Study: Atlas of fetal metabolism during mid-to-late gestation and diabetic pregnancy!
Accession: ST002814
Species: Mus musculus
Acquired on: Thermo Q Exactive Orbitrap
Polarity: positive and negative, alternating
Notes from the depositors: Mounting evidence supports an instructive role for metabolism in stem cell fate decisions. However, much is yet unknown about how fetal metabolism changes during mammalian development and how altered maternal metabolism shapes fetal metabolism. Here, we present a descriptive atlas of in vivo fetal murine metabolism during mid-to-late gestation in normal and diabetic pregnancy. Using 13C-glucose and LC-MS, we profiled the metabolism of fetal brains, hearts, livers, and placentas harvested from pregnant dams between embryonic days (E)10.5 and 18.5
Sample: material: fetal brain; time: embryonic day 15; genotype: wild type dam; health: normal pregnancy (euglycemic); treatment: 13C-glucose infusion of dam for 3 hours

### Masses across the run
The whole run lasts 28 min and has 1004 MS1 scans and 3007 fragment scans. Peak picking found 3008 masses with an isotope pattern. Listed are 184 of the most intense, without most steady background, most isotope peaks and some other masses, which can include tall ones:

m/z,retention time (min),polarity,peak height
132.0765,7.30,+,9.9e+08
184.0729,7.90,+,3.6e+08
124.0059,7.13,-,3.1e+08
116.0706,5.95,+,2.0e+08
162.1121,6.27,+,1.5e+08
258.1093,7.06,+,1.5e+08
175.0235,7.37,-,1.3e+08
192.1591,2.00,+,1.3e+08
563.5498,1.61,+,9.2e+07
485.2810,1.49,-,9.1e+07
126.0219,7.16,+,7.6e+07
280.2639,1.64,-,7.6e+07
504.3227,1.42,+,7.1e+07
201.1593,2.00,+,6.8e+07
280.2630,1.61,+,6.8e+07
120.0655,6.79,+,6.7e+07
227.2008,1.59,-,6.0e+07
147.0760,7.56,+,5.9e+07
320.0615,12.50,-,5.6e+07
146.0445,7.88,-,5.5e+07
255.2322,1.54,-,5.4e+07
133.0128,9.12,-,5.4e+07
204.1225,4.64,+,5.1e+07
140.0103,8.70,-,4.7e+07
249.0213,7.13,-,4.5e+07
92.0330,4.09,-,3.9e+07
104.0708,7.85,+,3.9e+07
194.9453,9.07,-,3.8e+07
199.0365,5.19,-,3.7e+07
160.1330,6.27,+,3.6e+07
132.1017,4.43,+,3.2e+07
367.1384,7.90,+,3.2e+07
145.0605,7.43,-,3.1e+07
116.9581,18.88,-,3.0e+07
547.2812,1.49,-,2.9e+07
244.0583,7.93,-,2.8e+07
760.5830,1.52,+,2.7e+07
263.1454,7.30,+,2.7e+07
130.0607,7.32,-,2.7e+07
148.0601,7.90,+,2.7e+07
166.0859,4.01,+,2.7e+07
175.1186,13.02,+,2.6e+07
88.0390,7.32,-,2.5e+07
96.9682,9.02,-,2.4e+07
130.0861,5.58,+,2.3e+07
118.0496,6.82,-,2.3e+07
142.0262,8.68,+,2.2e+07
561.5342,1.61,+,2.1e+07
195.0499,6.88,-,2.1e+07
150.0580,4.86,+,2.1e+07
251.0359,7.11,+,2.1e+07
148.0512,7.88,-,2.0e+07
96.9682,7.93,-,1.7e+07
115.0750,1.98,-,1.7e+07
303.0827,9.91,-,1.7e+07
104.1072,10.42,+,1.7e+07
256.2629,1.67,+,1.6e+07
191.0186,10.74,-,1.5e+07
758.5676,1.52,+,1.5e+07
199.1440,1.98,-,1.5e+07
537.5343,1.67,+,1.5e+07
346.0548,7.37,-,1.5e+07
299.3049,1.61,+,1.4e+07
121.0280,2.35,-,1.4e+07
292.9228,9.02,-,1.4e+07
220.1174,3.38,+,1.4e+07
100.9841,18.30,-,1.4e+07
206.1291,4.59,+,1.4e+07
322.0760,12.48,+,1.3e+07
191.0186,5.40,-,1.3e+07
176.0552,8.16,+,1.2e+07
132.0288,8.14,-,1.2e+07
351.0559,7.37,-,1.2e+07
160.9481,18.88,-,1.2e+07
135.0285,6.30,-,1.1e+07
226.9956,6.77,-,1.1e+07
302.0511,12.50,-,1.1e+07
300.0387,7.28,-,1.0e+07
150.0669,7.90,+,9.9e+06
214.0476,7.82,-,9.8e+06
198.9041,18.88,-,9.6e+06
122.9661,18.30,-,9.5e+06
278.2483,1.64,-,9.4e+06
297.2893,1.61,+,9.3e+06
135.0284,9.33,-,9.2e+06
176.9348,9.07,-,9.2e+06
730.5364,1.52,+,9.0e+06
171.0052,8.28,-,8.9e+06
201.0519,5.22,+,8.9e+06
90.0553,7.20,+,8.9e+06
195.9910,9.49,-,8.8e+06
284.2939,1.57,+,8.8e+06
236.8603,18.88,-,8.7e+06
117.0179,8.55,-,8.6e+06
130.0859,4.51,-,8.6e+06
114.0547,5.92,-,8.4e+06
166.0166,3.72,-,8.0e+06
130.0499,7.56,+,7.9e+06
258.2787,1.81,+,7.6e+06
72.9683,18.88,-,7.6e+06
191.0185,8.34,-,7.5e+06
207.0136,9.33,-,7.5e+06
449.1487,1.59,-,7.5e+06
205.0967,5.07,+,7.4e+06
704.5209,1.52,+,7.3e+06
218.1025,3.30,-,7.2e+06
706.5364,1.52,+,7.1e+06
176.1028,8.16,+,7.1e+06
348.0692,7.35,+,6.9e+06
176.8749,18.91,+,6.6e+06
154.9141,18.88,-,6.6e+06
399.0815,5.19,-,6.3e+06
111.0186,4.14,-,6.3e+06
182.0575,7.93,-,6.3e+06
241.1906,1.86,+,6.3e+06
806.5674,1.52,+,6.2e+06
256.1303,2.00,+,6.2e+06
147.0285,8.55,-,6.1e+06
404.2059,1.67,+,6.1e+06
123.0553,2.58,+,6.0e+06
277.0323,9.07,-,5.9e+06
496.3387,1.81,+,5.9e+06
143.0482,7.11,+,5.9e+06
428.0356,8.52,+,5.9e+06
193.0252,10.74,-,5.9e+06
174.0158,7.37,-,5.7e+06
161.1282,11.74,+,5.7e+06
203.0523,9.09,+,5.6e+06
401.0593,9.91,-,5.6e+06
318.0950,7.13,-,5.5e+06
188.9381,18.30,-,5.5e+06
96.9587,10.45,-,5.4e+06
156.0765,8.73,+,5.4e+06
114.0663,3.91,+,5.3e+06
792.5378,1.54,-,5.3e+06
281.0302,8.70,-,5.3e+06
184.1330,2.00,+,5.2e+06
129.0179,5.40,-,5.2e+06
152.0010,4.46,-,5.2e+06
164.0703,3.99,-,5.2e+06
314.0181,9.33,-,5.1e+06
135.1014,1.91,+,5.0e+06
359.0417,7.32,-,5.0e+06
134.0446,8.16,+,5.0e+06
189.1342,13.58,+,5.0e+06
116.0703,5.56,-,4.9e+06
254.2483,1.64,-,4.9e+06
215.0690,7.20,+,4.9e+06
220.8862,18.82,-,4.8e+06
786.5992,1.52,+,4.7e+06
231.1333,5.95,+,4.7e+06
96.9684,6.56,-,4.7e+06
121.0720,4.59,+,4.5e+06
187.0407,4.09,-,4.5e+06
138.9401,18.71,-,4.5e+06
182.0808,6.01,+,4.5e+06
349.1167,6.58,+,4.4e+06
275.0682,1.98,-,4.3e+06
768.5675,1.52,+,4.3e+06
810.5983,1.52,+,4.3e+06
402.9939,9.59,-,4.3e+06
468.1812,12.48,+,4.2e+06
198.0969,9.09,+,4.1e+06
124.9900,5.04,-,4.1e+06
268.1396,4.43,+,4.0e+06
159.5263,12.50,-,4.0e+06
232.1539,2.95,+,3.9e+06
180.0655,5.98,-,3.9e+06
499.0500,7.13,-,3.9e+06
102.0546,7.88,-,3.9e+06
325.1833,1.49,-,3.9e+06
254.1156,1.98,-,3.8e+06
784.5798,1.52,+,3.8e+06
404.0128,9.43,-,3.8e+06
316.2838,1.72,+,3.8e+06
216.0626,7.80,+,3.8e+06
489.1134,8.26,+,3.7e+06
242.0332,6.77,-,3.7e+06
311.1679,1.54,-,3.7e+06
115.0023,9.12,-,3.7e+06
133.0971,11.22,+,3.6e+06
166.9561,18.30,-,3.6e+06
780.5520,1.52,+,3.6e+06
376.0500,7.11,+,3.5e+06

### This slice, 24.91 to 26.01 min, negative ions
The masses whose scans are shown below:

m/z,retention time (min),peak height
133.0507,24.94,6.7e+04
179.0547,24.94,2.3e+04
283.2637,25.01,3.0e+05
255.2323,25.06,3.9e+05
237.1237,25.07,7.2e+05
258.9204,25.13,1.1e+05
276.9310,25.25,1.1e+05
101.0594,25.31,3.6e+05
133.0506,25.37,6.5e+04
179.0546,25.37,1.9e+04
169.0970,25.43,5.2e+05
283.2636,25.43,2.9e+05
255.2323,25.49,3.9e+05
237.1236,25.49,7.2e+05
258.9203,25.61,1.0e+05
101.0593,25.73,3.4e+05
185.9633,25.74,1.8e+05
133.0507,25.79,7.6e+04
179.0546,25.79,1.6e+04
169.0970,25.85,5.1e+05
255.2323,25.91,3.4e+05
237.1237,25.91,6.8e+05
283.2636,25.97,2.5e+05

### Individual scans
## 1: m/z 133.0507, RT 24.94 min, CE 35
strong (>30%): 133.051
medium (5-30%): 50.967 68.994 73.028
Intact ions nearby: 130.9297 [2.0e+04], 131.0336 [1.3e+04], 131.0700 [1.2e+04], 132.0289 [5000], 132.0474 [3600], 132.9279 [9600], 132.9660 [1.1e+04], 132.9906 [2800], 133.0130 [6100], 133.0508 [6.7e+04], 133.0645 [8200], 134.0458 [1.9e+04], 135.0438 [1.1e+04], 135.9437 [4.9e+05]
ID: Tentative composition C5H9O4-. A better scan would help confirm this.

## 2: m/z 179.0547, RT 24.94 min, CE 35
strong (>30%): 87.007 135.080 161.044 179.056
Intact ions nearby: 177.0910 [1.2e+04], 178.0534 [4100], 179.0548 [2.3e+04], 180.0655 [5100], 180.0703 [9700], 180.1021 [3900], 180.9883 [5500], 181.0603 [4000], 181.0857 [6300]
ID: Ion formula C6H11O6-; adduct and structure open. A better scan would help confirm this.

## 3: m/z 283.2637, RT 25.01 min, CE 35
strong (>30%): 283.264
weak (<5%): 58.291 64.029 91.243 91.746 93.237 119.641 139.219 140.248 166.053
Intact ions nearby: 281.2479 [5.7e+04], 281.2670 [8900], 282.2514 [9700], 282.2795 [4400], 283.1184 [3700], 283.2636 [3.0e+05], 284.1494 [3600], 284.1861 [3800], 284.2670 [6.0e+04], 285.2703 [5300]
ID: Ion formula C18H35O2-; adduct and structure open. A better scan would help confirm this.

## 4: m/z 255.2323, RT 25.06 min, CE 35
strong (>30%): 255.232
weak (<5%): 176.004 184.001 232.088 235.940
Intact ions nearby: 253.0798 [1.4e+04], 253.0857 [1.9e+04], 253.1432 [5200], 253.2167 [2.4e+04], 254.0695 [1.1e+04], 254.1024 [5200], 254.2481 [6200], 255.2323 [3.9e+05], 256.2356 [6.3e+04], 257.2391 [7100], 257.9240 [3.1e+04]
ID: Ion formula C16H31O2-; adduct and structure open.

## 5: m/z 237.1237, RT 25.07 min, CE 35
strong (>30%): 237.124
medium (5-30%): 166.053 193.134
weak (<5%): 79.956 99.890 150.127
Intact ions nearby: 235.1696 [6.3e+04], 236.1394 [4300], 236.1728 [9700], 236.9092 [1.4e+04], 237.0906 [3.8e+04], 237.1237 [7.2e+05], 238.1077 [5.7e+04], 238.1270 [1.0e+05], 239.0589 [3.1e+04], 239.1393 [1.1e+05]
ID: Tentative composition C12H17N2O3-.

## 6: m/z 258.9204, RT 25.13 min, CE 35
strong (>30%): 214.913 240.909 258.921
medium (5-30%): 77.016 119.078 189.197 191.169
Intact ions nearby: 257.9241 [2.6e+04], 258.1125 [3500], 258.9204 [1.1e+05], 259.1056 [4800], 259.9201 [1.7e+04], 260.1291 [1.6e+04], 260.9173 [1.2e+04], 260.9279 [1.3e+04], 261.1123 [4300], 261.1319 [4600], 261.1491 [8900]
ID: Likely inorganic or metal-containing ion. A better scan would help confirm this. Estimated probability 0.78.

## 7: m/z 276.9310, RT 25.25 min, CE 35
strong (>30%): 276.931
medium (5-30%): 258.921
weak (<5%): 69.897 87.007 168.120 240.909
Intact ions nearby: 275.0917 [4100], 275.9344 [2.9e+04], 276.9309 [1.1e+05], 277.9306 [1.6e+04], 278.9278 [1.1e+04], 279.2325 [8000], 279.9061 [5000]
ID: Likely inorganic or metal-containing ion. Estimated probability 0.65.

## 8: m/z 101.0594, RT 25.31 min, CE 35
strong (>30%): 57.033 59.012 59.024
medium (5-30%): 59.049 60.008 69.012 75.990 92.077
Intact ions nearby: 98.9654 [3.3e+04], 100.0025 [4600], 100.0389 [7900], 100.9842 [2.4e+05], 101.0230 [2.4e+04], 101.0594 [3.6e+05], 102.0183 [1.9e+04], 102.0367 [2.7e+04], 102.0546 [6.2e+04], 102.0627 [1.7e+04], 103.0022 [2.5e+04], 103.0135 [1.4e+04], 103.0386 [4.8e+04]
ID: Losses from the precursor: C2H2O to 59.049, C3H6 to 59.012.

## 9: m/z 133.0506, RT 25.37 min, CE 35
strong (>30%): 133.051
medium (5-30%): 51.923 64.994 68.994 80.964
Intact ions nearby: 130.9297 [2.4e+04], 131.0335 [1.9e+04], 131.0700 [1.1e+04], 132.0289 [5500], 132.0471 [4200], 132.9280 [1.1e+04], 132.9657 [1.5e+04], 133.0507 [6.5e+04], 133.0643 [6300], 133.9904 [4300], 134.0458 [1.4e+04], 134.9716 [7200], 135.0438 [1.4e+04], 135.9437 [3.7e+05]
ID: Tentative composition C5H9O4-.

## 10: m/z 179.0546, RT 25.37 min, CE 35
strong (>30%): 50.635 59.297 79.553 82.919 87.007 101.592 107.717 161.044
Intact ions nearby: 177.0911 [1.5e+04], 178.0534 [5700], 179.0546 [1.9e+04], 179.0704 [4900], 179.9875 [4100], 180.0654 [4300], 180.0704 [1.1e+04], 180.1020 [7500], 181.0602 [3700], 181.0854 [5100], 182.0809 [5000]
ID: Tentative composition C6H11O6-. Another ion of the same compound would help confirm this. Some main peaks are unassigned, so the spectrum may be mixed.

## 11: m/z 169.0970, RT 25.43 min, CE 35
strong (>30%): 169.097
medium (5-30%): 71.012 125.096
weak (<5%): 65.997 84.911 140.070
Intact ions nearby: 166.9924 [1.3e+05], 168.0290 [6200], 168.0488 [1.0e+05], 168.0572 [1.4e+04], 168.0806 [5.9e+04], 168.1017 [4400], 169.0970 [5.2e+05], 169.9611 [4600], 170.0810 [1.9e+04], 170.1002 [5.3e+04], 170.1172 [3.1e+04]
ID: Ion formula C8H13N2O2-; adduct and structure open. A better scan would help confirm this.

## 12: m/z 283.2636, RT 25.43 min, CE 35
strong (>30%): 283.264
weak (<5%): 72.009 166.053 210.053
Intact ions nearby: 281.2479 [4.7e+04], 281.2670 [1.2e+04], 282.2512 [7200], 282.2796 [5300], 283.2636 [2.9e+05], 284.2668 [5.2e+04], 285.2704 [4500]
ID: Ion formula C18H35O2-; adduct and structure open.

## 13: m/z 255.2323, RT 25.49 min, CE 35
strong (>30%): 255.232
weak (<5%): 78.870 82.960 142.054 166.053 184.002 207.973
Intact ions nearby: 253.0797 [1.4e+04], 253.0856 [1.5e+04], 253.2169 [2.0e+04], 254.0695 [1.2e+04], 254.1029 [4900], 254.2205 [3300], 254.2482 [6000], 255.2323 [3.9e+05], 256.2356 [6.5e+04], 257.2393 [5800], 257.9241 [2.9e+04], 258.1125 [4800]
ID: Tentative composition C16H31O2-.

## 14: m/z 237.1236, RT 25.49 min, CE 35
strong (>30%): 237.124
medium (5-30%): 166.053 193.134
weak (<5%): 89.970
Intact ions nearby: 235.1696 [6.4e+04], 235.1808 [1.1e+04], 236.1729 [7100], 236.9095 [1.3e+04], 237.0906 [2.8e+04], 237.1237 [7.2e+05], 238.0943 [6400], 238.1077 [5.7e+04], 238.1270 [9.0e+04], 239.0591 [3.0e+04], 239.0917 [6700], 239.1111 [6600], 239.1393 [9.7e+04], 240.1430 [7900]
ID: Tentative composition C12H17N2O3-. A better scan would help confirm this.

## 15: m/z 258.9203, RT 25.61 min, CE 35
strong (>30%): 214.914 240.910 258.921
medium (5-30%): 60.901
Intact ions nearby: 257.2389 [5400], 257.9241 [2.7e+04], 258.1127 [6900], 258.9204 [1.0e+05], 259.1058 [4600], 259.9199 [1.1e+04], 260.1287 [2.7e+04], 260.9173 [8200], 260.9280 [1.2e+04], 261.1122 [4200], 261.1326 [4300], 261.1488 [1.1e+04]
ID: Likely inorganic or metal-containing ion. A better scan would help confirm this. Estimated probability 0.78.

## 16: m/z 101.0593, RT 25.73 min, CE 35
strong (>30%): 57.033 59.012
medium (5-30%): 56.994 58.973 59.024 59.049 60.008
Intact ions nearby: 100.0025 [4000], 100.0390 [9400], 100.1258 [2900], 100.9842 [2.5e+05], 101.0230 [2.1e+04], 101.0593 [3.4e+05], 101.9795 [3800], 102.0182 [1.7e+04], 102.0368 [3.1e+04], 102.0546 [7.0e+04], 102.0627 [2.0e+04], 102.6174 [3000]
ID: Losses from the precursor: C2H2O to 59.049, C3H6 to 59.012.

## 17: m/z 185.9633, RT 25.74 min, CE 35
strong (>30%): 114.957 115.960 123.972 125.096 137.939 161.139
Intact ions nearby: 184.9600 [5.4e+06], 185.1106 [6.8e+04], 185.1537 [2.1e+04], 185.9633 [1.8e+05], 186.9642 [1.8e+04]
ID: Likely inorganic or metal-containing ion. Estimated probability 0.80.

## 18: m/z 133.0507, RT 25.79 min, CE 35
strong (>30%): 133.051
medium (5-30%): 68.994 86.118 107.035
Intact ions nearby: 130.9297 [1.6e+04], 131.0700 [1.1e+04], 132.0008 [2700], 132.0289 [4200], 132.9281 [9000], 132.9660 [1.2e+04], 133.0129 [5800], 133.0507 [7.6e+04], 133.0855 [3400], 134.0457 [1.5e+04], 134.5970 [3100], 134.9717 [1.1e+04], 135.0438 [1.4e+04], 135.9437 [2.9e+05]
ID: Tentative composition C5H9O4-.

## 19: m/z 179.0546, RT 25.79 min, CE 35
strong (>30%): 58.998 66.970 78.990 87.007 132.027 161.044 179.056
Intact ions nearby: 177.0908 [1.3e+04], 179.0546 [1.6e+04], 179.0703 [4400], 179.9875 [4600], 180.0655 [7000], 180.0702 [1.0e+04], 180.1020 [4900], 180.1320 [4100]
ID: Tentative composition C6H11O6-. Another ion of the same compound would help confirm this.

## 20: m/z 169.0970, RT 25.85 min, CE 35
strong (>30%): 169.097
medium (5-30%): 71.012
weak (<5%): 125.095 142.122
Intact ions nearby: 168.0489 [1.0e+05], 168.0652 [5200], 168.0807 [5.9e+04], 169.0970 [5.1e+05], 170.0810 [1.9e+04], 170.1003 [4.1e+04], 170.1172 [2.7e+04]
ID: Ion formula C8H13N2O2-; adduct and structure open. A better scan would help confirm this.

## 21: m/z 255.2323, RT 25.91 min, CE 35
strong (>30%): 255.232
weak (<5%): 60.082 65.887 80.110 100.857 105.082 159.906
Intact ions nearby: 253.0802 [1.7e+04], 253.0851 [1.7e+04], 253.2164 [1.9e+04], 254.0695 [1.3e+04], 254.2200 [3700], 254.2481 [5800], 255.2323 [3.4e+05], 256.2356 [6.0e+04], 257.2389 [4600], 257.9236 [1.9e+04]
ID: Tentative composition C16H31O2-.

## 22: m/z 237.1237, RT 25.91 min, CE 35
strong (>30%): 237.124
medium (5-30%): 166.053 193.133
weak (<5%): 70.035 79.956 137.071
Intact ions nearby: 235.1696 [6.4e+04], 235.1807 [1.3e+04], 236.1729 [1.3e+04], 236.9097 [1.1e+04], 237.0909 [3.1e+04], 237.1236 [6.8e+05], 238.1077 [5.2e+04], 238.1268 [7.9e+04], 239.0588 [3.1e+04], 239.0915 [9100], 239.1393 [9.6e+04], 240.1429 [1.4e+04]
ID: Tentative composition C12H17N2O3-. A better scan would help confirm this.

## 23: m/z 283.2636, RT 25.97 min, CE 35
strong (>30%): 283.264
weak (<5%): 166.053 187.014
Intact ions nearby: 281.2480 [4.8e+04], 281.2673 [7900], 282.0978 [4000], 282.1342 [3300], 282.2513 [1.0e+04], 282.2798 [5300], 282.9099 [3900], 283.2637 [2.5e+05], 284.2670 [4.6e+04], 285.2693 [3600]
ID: Ion formula C18H35O2-; adduct and structure open. A better scan would help confirm this.

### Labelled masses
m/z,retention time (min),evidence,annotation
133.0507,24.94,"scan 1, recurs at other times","tentatively C5H9O4- (perhaps background, or a peak's tail)"
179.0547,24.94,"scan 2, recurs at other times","probably C6H11O6- (perhaps background, or a peak's tail)"
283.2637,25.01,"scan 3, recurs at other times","probably C18H35O2- (perhaps background, or a peak's tail)"
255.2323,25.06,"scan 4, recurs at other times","probably C16H31O2- (perhaps background, or a peak's tail)"
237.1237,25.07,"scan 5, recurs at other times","tentatively C12H17N2O3- (perhaps background, or a peak's tail)"
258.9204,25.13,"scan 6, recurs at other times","probably an inorganic or metal-containing ion (perhaps background, or a peak's tail)"
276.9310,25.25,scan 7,probably an inorganic or metal-containing ion
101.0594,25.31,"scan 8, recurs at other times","unknown (perhaps background, or a peak's tail)"
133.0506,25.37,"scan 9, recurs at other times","tentatively C5H9O4- (perhaps background, or a peak's tail)"
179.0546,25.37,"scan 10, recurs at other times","tentatively C6H11O6- (the spectrum may be mixed) (perhaps background, or a peak's tail)"
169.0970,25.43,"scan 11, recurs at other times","probably C8H13N2O2- (perhaps background, or a peak's tail)"
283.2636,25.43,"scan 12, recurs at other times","probably C18H35O2- (perhaps background, or a peak's tail)"
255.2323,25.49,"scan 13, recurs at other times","tentatively C16H31O2- (perhaps background, or a peak's tail)"
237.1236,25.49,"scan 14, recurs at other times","tentatively C12H17N2O3- (perhaps background, or a peak's tail)"
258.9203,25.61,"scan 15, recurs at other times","probably an inorganic or metal-containing ion (perhaps background, or a peak's tail)"
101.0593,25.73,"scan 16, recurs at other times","unknown (perhaps background, or a peak's tail)"
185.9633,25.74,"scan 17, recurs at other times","probably an inorganic or metal-containing ion (perhaps background, or a peak's tail)"
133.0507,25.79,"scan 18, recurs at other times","tentatively C5H9O4- (perhaps background, or a peak's tail)"
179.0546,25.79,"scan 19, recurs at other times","tentatively C6H11O6- (perhaps background, or a peak's tail)"
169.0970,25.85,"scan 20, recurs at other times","probably C8H13N2O2- (perhaps background, or a peak's tail)"
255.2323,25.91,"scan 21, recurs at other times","tentatively C16H31O2- (perhaps background, or a peak's tail)"
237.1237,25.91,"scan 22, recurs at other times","tentatively C12H17N2O3- (perhaps background, or a peak's tail)"
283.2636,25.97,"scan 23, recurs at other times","probably C18H35O2- (perhaps background, or a peak's tail)"